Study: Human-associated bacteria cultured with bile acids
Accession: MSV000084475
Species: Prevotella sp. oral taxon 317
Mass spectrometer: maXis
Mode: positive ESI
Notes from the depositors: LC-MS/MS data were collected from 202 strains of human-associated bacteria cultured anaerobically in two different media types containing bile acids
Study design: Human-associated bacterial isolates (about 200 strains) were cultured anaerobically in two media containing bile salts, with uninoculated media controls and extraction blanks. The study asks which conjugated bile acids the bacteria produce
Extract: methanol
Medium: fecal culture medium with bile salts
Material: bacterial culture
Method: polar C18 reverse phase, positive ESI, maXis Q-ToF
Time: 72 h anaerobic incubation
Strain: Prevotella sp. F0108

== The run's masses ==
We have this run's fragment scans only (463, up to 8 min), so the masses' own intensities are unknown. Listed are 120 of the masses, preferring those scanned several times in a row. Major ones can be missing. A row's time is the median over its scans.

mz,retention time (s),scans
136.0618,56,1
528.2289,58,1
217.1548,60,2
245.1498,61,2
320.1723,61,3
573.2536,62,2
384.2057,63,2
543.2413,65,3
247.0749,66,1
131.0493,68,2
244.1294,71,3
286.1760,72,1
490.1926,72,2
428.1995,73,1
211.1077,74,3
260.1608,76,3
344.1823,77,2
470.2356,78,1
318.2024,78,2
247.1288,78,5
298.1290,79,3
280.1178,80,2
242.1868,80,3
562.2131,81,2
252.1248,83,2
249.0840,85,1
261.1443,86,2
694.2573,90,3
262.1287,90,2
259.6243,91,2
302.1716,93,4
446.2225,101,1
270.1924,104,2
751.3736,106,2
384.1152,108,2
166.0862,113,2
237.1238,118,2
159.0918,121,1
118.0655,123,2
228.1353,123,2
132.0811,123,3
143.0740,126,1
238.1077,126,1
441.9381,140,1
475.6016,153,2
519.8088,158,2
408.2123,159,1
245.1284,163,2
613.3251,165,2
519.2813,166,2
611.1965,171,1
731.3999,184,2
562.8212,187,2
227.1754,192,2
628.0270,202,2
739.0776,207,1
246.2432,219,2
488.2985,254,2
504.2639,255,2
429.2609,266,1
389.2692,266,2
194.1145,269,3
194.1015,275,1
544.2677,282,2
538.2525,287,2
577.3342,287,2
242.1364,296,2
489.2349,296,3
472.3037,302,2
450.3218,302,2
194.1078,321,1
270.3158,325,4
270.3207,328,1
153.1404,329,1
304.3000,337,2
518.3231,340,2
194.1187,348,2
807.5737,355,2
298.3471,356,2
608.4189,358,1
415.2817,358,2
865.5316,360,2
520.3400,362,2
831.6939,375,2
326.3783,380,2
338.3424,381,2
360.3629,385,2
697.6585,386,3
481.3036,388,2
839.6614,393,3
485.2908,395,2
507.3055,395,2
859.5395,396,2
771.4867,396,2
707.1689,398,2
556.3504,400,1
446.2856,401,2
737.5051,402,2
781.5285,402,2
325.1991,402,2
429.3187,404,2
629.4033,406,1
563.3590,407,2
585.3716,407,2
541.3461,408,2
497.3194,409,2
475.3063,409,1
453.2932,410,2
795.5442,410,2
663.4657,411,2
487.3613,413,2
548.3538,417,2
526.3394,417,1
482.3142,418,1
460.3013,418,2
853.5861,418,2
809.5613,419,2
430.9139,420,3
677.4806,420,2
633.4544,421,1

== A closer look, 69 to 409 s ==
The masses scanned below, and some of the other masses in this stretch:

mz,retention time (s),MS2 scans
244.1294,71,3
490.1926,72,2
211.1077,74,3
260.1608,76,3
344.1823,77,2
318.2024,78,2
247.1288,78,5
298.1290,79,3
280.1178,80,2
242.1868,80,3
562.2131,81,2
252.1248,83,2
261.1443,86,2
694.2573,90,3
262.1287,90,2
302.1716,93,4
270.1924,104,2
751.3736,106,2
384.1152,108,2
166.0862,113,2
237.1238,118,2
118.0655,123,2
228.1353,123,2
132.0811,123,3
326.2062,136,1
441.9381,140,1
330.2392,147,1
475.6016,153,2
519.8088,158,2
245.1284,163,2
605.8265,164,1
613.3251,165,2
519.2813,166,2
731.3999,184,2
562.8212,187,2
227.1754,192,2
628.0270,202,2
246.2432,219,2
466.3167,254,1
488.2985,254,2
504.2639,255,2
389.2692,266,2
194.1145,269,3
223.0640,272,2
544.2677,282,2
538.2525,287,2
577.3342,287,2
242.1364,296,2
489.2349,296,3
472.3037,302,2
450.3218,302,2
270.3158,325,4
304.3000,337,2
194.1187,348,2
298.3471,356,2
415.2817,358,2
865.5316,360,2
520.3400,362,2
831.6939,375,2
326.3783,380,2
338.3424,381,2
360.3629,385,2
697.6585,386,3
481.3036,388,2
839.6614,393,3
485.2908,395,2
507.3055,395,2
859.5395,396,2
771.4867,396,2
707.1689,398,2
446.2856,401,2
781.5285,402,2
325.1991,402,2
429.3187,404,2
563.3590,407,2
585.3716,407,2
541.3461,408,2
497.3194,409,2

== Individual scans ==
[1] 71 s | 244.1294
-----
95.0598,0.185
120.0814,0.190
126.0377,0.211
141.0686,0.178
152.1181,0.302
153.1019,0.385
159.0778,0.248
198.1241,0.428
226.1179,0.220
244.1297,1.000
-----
Ion C10H18N3O4+, likely [M+H]+ of C10H17N3O4; structure open.

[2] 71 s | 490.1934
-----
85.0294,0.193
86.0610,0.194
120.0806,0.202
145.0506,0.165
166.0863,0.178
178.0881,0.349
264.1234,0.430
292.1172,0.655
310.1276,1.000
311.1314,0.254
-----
Ion C21H32NO12+, likely [M+H]+ of C21H31NO12; structure open. Estimated probability 0.93. Class: Carboxylic acids and derivatives.
Candidates for C21H31NO12 [M+H]+, with the chance of each:
  O=C(O)C(Cc1ccccc1)NCC1(O)OCC(O)C(OC2OC(CO)C(O)C(O)C2O)C1O: 24%
  O=C(O)C(Cc1ccccc1)NCC1(O)OC(CO)C(OC2OC(CO)C(O)C(O)C2O)C1O (in silico): 6%
  other: 70%
Assigned peaks:
  85.0294 C4H5O2+
  86.0610 C4H8NO+
  120.0806 C8H10N+
  145.0506 C6H9O4+
  166.0863 C9H12NO2+
  264.1234 C14H18NO4+
  292.1172 C15H18NO5+ loss of C6H14O7

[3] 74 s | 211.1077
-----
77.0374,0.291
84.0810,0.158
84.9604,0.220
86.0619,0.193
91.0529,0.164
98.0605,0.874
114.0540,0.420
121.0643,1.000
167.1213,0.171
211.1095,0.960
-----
Small ions: 121.0643 C8H9O+, 98.0605 C5H8NO+, 84.0810 C5H10N+. Formula: undetermined. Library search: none.

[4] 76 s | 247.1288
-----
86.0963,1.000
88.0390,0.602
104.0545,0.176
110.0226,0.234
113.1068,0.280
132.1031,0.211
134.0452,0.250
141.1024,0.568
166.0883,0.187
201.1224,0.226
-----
Ion C10H19N2O5+, likely [M+H]+ of C10H18N2O5; structure open. Estimated probability 0.79. Class: Carboxylic acids and derivatives.
Candidates for C10H18N2O5 [M+H]+, with the chance of each:
  aspartylleucine, CC(C)CC(NC(=O)C(N)CC(=O)O)C(=O)O: 15%
  Leu-Asp, CC(C)CC(N)C(=O)NC(CC(=O)O)C(=O)O: 8%
  Asp-Ile, CCC(C)C(NC(=O)C(N)CC(=O)O)C(=O)O: 6%
  other: 71%
Assigned peaks:
  86.0963 C5H12N+ loss of C5H7NO5
  88.0390 C3H6NO2+ loss of C7H13NO3
  113.1068 C6H13N2+ loss of C4H6O5
  134.0452 C4H8NO4+ loss of C6H11NO
  141.1024 C7H13N2O+ loss of C3H6O4

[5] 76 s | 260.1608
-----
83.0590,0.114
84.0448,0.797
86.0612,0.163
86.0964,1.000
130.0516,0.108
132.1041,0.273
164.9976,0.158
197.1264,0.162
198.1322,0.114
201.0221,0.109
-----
Ion C11H22N3O4+, likely [M+H]+ of C11H21N3O4; structure open. Estimated probability 0.76. Class: Carboxylic acids and derivatives.
Assigned peaks:
  84.0448 C4H6NO+ loss of C7H16N2O3
  86.0964 C5H12N+ loss of C6H10N2O4

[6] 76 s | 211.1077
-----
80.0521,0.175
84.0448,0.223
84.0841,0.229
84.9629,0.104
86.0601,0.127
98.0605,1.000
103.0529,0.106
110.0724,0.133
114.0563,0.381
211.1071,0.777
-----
Ion C10H15N2O3+, likely [M+H]+ of C10H14N2O3; structure open. Estimated probability 0.78.
Candidates for C10H14N2O3 [M+H]+, with the chance of each:
  Cyclic-Pro-hyp, O=C1C2CC(O)CN2C(=O)C2CCCN12: 9%
  CC1=CC(OC2CC(C)C(=O)N2)NC1=O (in silico): 3%
  other: 88%
Assigned peaks:
  84.0448 C4H6NO+ loss of C6H9NO2
  86.0601 C4H8NO+ loss of C6H7NO2
  98.0605 C5H8NO+ loss of C5H7NO2
  211.1071 C10H15N2O3+ precursor

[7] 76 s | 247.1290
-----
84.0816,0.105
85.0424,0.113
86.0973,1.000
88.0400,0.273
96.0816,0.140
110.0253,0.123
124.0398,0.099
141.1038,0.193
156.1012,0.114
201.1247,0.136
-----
Ion formula C10H19N2O5+; adduct and structure open. Estimated probability 0.94. Class: Carboxylic acids and derivatives. A better scan would help confirm this.
Candidates for C10H18N2O5 [M+H]+, with the chance of each:
  aspartylleucine, CC(C)CC(NC(=O)C(N)CC(=O)O)C(=O)O: 13%
  Asp-Ile, CCC(C)C(NC(=O)C(N)CC(=O)O)C(=O)O: 6%
  Leu-Asp, CC(C)CC(N)C(=O)NC(CC(=O)O)C(=O)O: 5%
  other: 76%
Assigned peaks:
  84.0816 C5H10N+ loss of C5H9NO5
  86.0973 C5H12N+ loss of C5H7NO5
  88.0400 C3H6NO2+ loss of C7H13NO3
  96.0816 C6H10N+ loss of C4H9NO5
  124.0398 C6H6NO2+
  156.1012 C8H14NO2+ loss of C2H5NO3

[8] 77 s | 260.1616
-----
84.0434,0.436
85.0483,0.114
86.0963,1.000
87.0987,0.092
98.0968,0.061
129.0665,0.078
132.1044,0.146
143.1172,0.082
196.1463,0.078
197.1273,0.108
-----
Ion formula probably C11H22N3O4+. A better scan would help confirm this. Estimated probability 0.89.
Assigned peaks:
  86.0963 C5H12N+ loss of C6H10N2O4
  98.0968 C6H12N+ loss of C5H10N2O4
  129.0665 C5H9N2O2+ loss of C6H13NO2
  143.1172 C7H15N2O+ loss of C4H7NO3

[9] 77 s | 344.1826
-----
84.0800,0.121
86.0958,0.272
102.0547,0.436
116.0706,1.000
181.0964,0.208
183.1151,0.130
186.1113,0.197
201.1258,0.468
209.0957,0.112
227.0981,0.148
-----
Ion C15H26N3O6+, likely [M+H]+ of C15H25N3O6; structure open. A better scan would help confirm this. Estimated probability 0.90.
Candidates for C15H25N3O6 [M+H]+, with the chance of each:
  Glu-Val-Pro, CC(C)C(NC(=O)C(N)CCC(=O)O)C(=O)N1CCCC1C(=O)O: 42%
  Val-Glu-Pro, CC(C)C(N)C(=O)NC(CCC(=O)O)C(=O)N1CCCC1C(=O)O: 3%
  other: 55%
Assigned peaks:
  84.0800 C5H10N+
  86.0958 C5H12N+
  102.0547 C4H8NO2+
  116.0706 C5H10NO2+
  181.0964 C9H13N2O2+ loss of C6H13NO4
  201.1258 C12H15N3+•
  209.0957 C13H11N3+•

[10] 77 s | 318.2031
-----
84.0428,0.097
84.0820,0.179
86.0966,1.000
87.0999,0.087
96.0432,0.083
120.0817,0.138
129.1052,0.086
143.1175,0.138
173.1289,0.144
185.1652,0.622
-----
Ion C14H28N3O5+, likely [M+H]+ of C14H27N3O5; structure open. A better scan would help confirm this. Estimated probability 0.71.
Candidates for C14H27N3O5 [M+H]+, with the chance of each:
  Val-Leu-Ser, CC(C)CC(NC(=O)C(N)C(C)C)C(=O)NC(CO)C(=O)O: 12%
  Leu-Ser-Val, CC(C)CC(N)C(=O)NC(CO)C(=O)NC(C(=O)O)C(C)C: 10%
  Ser-Leu-Val, CC(C)CC(NC(=O)C(N)CO)C(=O)NC(C(=O)O)C(C)C: 6%
  Ser-Ile-Val, CCC(C)C(NC(=O)C(N)CO)C(=O)NC(C(=O)O)C(C)C: 5%
  Leu-Val-Ser, CC(C)CC(N)C(=O)NC(C(=O)NC(CO)C(=O)O)C(C)C: 5%
  other: 62%
Assigned peaks:
  86.0966 C5H12N+
  120.0817 C8H10N+
  143.1175 C7H15N2O+ loss of C7H13NO4
  173.1289 C8H17N2O2+ loss of C6H11NO3
  185.1652 C10H21N2O+ loss of C4H7NO4

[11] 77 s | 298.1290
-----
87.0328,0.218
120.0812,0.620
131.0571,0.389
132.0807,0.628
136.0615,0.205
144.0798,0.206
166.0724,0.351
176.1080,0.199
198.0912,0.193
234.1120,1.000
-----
Ion formula C14H20NO6+; adduct and structure open. A better scan would help confirm this. Estimated probability 0.95.
Assigned peaks:
  120.0812 C8H10N+ loss of C6H10O6
  132.0807 C9H10N+ loss of C5H10O6
  176.1080 C11H14NO+ loss of C3H6O5
  198.0912 C13H12NO+
  234.1120 C13H16NO3+ loss of CH2O2 + H2O

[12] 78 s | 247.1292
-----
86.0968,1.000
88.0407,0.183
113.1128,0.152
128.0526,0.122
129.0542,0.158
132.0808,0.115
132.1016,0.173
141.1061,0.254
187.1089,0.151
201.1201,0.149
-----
Ion C10H19N2O5+, likely [M+H]+ of C10H18N2O5; structure open. Estimated probability 0.81.
Candidates for C10H18N2O5 [M+H]+, with the chance of each:
  aspartylleucine, CC(C)CC(NC(=O)C(N)CC(=O)O)C(=O)O: 15%
  Asp-Ile, CCC(C)C(NC(=O)C(N)CC(=O)O)C(=O)O: 9%
  Leu-Asp, CC(C)CC(N)C(=O)NC(CC(=O)O)C(=O)O: 6%
  beta-Aspartylleucine, CC(C)CC(NC(=O)CC(N)C(=O)O)C(=O)O: 4%
  2-[(2-amino-3-carboxypropanoyl)amino]hexanoic acid, CCCCC(NC(=O)C(N)CC(=O)O)C(=O)O: 3%
  other: 63%
Assigned peaks:
  86.0968 C5H12N+ loss of C5H7NO5
  129.0542 C6H9O3+ loss of C4H10N2O2
  132.0808 C9H10N+
  132.1016 C6H14NO2+ loss of C4H5NO3

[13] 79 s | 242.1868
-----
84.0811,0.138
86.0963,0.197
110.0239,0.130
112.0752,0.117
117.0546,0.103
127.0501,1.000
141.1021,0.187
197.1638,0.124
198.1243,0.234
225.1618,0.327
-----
Ion formula probably C12H24N3O2+. A better scan would help confirm this. Estimated probability 0.88.
Candidates, with the chance of each:
  H-Lys-Leu-OH, CC(C)CC(NC(=O)C(N)CCCCN)C(=O)O as [M+H-H2O]+: 28%
  3-(4-aminobutyl)-6-(2-methylpropyl)piperazine-2,5-dione, CC(C)CC1NC(=O)C(CCCCN)NC1=O as [M+H]+: 5%
  other: 67%
Assigned peaks:
  84.0811 C5H10N+ loss of C7H14N2O2
  86.0963 C5H12N+ loss of C7H12N2O2
  110.0239 C5H4NO2+
  112.0752 C6H10NO+ loss of C6H14N2O
  127.0501 C5H7N2O2+ loss of C7H17N
  141.1021 C7H13N2O+ loss of C5H11NO
  198.1243 C9H16N3O2+ loss of C3H8

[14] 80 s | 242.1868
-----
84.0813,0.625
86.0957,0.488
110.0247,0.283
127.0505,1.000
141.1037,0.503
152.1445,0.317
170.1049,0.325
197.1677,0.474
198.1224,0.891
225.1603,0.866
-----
Ion formula probably C12H24N3O2+. A better scan would help confirm this. Estimated probability 0.89.
Candidates, with the chance of each:
  H-Lys-Leu-OH, CC(C)CC(NC(=O)C(N)CCCCN)C(=O)O as [M+H-H2O]+: 28%
  3-(4-aminobutyl)-6-(2-methylpropyl)piperazine-2,5-dione, CC(C)CC1NC(=O)C(CCCCN)NC1=O as [M+H]+: 5%
  other: 67%
Assigned peaks:
  84.0813 C5H10N+ loss of C7H14N2O2
  86.0957 C5H12N+ loss of C7H12N2O2
  110.0247 C5H4NO2+
  127.0505 C5H7N2O2+ loss of C7H17N
  225.1603 C12H21N2O2+ loss of NH3

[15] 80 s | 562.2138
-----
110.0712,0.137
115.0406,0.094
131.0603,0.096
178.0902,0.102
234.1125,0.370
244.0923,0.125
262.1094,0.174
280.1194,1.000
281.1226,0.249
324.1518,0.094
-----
Ion formula probably C24H36NO14+. A better scan would help confirm this.

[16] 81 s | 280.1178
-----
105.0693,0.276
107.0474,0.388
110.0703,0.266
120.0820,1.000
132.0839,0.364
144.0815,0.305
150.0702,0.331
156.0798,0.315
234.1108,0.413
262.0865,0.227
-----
Ion formula probably C14H18NO5+.

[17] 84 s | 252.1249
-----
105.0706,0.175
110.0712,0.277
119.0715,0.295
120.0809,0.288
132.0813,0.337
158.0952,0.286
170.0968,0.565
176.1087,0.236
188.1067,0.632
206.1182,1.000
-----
Small ions: 132.0813 C9H10N+, 120.0809 C8H10N+, 110.0712 C5H8N3+. Formula: undetermined. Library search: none.

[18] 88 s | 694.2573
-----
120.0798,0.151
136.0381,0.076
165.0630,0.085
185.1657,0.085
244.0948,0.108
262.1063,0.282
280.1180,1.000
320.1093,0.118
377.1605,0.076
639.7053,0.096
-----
Ion formula probably C29H44NO18+. A better scan would help confirm this. Estimated probability 0.72.
Assigned peaks:
  244.0948 C11H16O6+•
  280.1180 C14H18NO5+
  377.1605 C20H25O7+

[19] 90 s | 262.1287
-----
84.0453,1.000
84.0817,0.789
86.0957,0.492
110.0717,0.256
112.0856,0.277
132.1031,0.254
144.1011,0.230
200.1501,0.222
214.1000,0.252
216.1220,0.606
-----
Ion formula probably C11H20NO6+.

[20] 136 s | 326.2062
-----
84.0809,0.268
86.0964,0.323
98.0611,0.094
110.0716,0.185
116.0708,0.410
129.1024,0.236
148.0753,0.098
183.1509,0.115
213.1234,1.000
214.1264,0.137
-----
Tentatively Ile-Pro-Pro, CCC(C)C(N)C(=O)N1CCCC1C(=O)N1CCCC1C(=O)O or a related isomer (C16H27N3O4, [M+H]+). Estimated probability 0.51. Class: Polypeptides.
Assigned peaks:
  84.0809 C5H10N+
  86.0964 C5H12N+
  98.0611 C5H8NO+
  110.0716 C5H8N3+
  116.0708 C5H10NO2+
  129.1024 C6H13N2O+ loss of C10H15NO3
  148.0753 C9H10NO+ loss of C7H18N2O3
  213.1234 C10H17N2O3+ loss of C6H11NO

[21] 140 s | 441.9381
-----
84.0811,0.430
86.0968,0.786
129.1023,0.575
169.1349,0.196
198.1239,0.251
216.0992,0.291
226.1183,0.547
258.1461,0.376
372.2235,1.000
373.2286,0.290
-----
Small ions: 129.1023 C6H13N2O+, 86.0968 C5H12N+, 84.0811 C5H10N+. Formula: undetermined. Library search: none.

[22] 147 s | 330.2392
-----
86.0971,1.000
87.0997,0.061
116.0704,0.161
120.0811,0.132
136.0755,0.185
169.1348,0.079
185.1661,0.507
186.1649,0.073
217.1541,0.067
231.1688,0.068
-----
Ion formula probably C16H32N3O4+. The call may need more than this one scan. Estimated probability 0.64.
Assigned peaks:
  86.0971 C5H12N+
  116.0704 C5H10NO2+
  120.0811 C8H10N+
  136.0755 C8H10NO+
  217.1541 C10H21N2O3+ loss of C6H11NO

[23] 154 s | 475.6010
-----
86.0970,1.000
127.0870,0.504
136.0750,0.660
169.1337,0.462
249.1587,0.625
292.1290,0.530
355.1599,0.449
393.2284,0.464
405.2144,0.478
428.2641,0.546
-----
Small ions: 169.1337 C9H17N2O+, 127.0870 C6H11N2O+. Formula: undetermined. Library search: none.

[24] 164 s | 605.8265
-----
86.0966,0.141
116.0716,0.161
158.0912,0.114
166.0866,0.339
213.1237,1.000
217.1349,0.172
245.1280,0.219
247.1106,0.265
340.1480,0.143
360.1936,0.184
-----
Small ions: 166.0866 C9H12NO2+, 86.0966 C5H12N+. Formula: undetermined. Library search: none.

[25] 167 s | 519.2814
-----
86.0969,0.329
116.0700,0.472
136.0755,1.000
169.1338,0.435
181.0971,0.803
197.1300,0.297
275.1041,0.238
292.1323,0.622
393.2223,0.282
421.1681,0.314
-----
Small ions: 169.1338 C9H17N2O+, 136.0755 C8H10NO+, 86.0969 C5H12N+. Formula: undetermined. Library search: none.

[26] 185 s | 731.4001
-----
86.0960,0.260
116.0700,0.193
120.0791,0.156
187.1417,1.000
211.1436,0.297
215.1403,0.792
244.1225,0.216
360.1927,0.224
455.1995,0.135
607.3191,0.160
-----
Small ions: 86.0960 C5H12N+. Formula: undetermined. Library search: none.

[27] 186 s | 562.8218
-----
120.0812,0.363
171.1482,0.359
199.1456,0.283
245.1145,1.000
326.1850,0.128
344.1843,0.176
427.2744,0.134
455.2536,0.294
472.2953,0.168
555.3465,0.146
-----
Small ions: 120.0812 C8H10N+. Formula: undetermined. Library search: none.

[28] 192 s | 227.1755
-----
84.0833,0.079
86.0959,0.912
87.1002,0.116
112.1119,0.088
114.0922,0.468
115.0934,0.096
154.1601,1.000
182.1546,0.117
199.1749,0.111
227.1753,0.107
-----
Ion formula C12H23N2O2+; adduct and structure open. A better scan would help confirm this. Estimated probability 0.97.
Candidates, with the chance of each:
  Leucylleucine, CC(C)CC(N)C(=O)NC(CC(C)C)C(=O)O as [M+H-H2O]+: 17%
  Cyclo(L-leucyl-leucyl), CC(C)CC1NC(=O)C(CC(C)C)NC1=O as [M+H]+: 9%
  Cyclo-(Leu-Ile), CCC(C)C1N=C(O)C(CC(C)C)N=C1O as [M+H]+: 5%
  other: 69%
Assigned peaks:
  86.0959 C5H12N+ loss of C7H11NO2
  112.1119 C7H14N+ loss of C5H9NO2
  114.0922 C6H12NO+ loss of C6H11NO
  154.1601 C10H20N+ loss of C2H3NO2
  182.1546 C11H20NO+ loss of CH3NO
  227.1753 C12H23N2O2+ precursor

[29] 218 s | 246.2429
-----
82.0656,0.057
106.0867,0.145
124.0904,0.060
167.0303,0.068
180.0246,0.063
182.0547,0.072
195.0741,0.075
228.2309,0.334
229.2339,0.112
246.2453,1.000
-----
Small ions: 106.0867 C4H12NO2+. Formula: undetermined. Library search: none.

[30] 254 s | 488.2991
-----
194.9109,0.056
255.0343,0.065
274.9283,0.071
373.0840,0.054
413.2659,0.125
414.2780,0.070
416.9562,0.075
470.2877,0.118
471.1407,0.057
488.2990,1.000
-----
Tentatively glycocholic acid, CC(CCC(=O)NCC(=O)O)C1CCC2C3C(O)CC4CC(O)CCC4(C)C3CC(O)C12C or a related isomer (C26H43NO6, [M+Na]+).

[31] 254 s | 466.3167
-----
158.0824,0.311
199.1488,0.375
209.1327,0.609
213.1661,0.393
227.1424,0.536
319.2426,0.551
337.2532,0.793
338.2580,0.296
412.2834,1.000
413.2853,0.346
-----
Elutes with scan 30, and the two masses fit one molecule, C26H43NO6, as [M+Na]+ there and [M+H]+ here. [M+H]+ of C26H43NO6, probably glycocholic acid, CC(CCC(=O)NCC(=O)O)C1CCC2C3C(O)CC4CC(O)CCC4(C)C3CC(O)C12C. Estimated probability 0.88. Class: Steroids and steroid derivatives.
Candidates for C26H43NO6 [M+H]+, with the chance of each:
  glycocholic acid, CC(CCC(=O)NCC(=O)O)C1CCC2C3C(O)CC4CC(O)CCC4(C)C3CC(O)C12C: 88%
  other: 12%
Assigned peaks:
  199.1488 C15H19+
  209.1327 C16H17+
  227.1424 C16H19O+
  319.2426 C24H31+
  337.2532 C24H33O+
  412.2834 C23H40O6+•

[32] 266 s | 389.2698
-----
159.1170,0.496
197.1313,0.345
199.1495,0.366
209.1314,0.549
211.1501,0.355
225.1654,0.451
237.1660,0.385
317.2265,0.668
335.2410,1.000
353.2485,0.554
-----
Ion formula probably C24H37O4+.

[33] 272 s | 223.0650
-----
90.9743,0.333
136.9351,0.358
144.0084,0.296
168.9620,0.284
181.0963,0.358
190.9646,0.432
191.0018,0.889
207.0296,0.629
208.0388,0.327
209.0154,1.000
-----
Ion formula probably C9H19S3+. A better scan would help confirm this. Much of the strong signal is not assigned to this ion.

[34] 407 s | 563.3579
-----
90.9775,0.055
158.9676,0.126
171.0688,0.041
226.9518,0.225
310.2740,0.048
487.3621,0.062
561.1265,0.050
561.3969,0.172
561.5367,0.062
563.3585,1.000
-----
Ion formula probably C32H51O8+.

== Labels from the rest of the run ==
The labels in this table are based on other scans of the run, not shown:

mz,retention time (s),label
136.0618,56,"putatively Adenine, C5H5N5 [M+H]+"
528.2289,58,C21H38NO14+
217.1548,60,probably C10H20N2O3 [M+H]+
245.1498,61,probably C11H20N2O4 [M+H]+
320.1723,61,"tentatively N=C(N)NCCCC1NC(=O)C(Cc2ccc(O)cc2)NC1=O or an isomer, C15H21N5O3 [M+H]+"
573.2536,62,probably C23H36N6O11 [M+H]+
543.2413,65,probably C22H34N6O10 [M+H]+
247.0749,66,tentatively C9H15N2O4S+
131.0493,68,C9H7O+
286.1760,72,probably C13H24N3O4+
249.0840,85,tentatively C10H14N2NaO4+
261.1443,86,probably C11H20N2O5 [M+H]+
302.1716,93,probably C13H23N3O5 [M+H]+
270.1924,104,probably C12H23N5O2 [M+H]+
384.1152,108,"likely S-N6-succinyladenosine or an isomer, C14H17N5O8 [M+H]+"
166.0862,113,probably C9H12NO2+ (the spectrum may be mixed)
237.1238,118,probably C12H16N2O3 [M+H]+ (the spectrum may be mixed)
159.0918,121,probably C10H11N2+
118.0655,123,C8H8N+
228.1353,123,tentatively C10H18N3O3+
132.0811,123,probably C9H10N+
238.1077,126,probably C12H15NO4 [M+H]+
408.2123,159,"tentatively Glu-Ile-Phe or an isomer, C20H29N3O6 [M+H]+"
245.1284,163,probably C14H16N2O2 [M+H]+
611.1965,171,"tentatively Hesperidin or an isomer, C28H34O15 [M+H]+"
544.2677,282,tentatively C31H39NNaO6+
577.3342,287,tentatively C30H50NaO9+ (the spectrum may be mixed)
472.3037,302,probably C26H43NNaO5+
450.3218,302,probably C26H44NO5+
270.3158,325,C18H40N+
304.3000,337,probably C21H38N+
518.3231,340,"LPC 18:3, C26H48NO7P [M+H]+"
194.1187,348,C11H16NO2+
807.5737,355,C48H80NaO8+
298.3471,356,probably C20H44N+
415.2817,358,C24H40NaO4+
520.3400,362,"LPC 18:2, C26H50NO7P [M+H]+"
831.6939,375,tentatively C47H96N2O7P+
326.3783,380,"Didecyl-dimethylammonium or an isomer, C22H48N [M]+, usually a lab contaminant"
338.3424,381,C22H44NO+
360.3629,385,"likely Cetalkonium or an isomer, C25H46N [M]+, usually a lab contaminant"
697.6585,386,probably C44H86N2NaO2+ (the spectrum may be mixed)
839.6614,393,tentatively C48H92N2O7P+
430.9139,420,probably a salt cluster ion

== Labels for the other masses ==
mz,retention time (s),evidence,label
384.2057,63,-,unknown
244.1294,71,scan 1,probably C10H17N3O4 [M+H]+
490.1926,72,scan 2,probably C21H31NO12 [M+H]+
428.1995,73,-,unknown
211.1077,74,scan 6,probably C10H14N2O3 [M+H]+
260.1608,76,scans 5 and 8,probably C11H21N3O4 [M+H]+
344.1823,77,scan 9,probably C15H25N3O6 [M+H]+
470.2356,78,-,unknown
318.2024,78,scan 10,probably C14H27N3O5 [M+H]+
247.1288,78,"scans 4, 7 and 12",probably C10H18N2O5 [M+H]+
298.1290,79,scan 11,probably C14H20NO6+
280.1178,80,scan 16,tentatively C14H18NO5+
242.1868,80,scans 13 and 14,tentatively C12H24N3O2+
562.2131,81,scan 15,tentatively C24H36NO14+
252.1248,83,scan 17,unknown
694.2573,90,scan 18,tentatively C29H44NO18+
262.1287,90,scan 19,tentatively C11H20NO6+
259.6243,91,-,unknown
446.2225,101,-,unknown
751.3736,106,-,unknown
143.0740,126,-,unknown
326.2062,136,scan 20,"tentatively Ile-Pro-Pro or an isomer, C16H27N3O4 [M+H]+"
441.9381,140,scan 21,unknown
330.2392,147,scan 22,tentatively C16H32N3O4+
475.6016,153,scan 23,unknown
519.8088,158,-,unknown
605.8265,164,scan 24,unknown
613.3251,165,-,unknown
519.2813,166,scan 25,unknown
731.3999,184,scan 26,unknown
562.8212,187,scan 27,unknown
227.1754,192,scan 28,probably C12H23N2O2+
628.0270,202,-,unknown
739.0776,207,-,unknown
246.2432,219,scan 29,unknown
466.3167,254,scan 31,"likely glycocholic acid, C26H43NO6 [M+H]+"
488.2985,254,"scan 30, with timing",probably [M+Na]+ of the molecule that gives 466.3167 (likely glycocholic acid)
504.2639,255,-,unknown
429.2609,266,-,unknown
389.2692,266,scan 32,tentatively C24H37O4+
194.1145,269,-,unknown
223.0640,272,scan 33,tentatively C9H19S3+ (the spectrum may be mixed)
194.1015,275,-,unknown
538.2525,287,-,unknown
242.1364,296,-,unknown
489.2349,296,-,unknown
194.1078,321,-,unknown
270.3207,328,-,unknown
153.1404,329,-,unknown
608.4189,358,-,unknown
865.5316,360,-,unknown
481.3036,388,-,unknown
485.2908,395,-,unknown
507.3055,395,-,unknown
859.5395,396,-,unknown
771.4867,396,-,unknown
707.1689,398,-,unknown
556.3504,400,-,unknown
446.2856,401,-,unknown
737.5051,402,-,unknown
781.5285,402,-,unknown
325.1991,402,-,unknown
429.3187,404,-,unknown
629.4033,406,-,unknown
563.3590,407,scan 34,"tentatively C32H51O8+, in a PEG-type series, so probably a contaminant"
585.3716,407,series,"probably a PEG-type polymer or detergent, in a series 44.026 Da apart in neutral mass"
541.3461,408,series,"probably a PEG-type polymer or detergent, in a series 44.026 Da apart in neutral mass"
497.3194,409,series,"probably a PEG-type polymer or detergent, in a series 44.026 Da apart in neutral mass"
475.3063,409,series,"probably a PEG-type polymer or detergent, in a series 44.026 Da apart in neutral mass"
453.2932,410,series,"probably a PEG-type polymer or detergent, in a series 44.026 Da apart in neutral mass"
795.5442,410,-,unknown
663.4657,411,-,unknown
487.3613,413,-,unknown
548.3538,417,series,"probably a PEG-type polymer or detergent, in a series 44.026 Da apart in neutral mass"
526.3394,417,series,"probably a PEG-type polymer or detergent, in a series 44.026 Da apart in neutral mass"
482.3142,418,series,"probably a PEG-type polymer or detergent, in a series 44.026 Da apart in neutral mass"
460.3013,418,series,"probably a PEG-type polymer or detergent, in a series 44.026 Da apart in neutral mass"
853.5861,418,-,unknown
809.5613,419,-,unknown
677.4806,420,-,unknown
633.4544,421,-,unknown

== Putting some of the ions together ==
- At 254 s, 2 masses probably come from one molecule, likely glycocholic acid (C26H43NO6): 466.3167 [M+H]+ and 488.2985 [M+Na]+.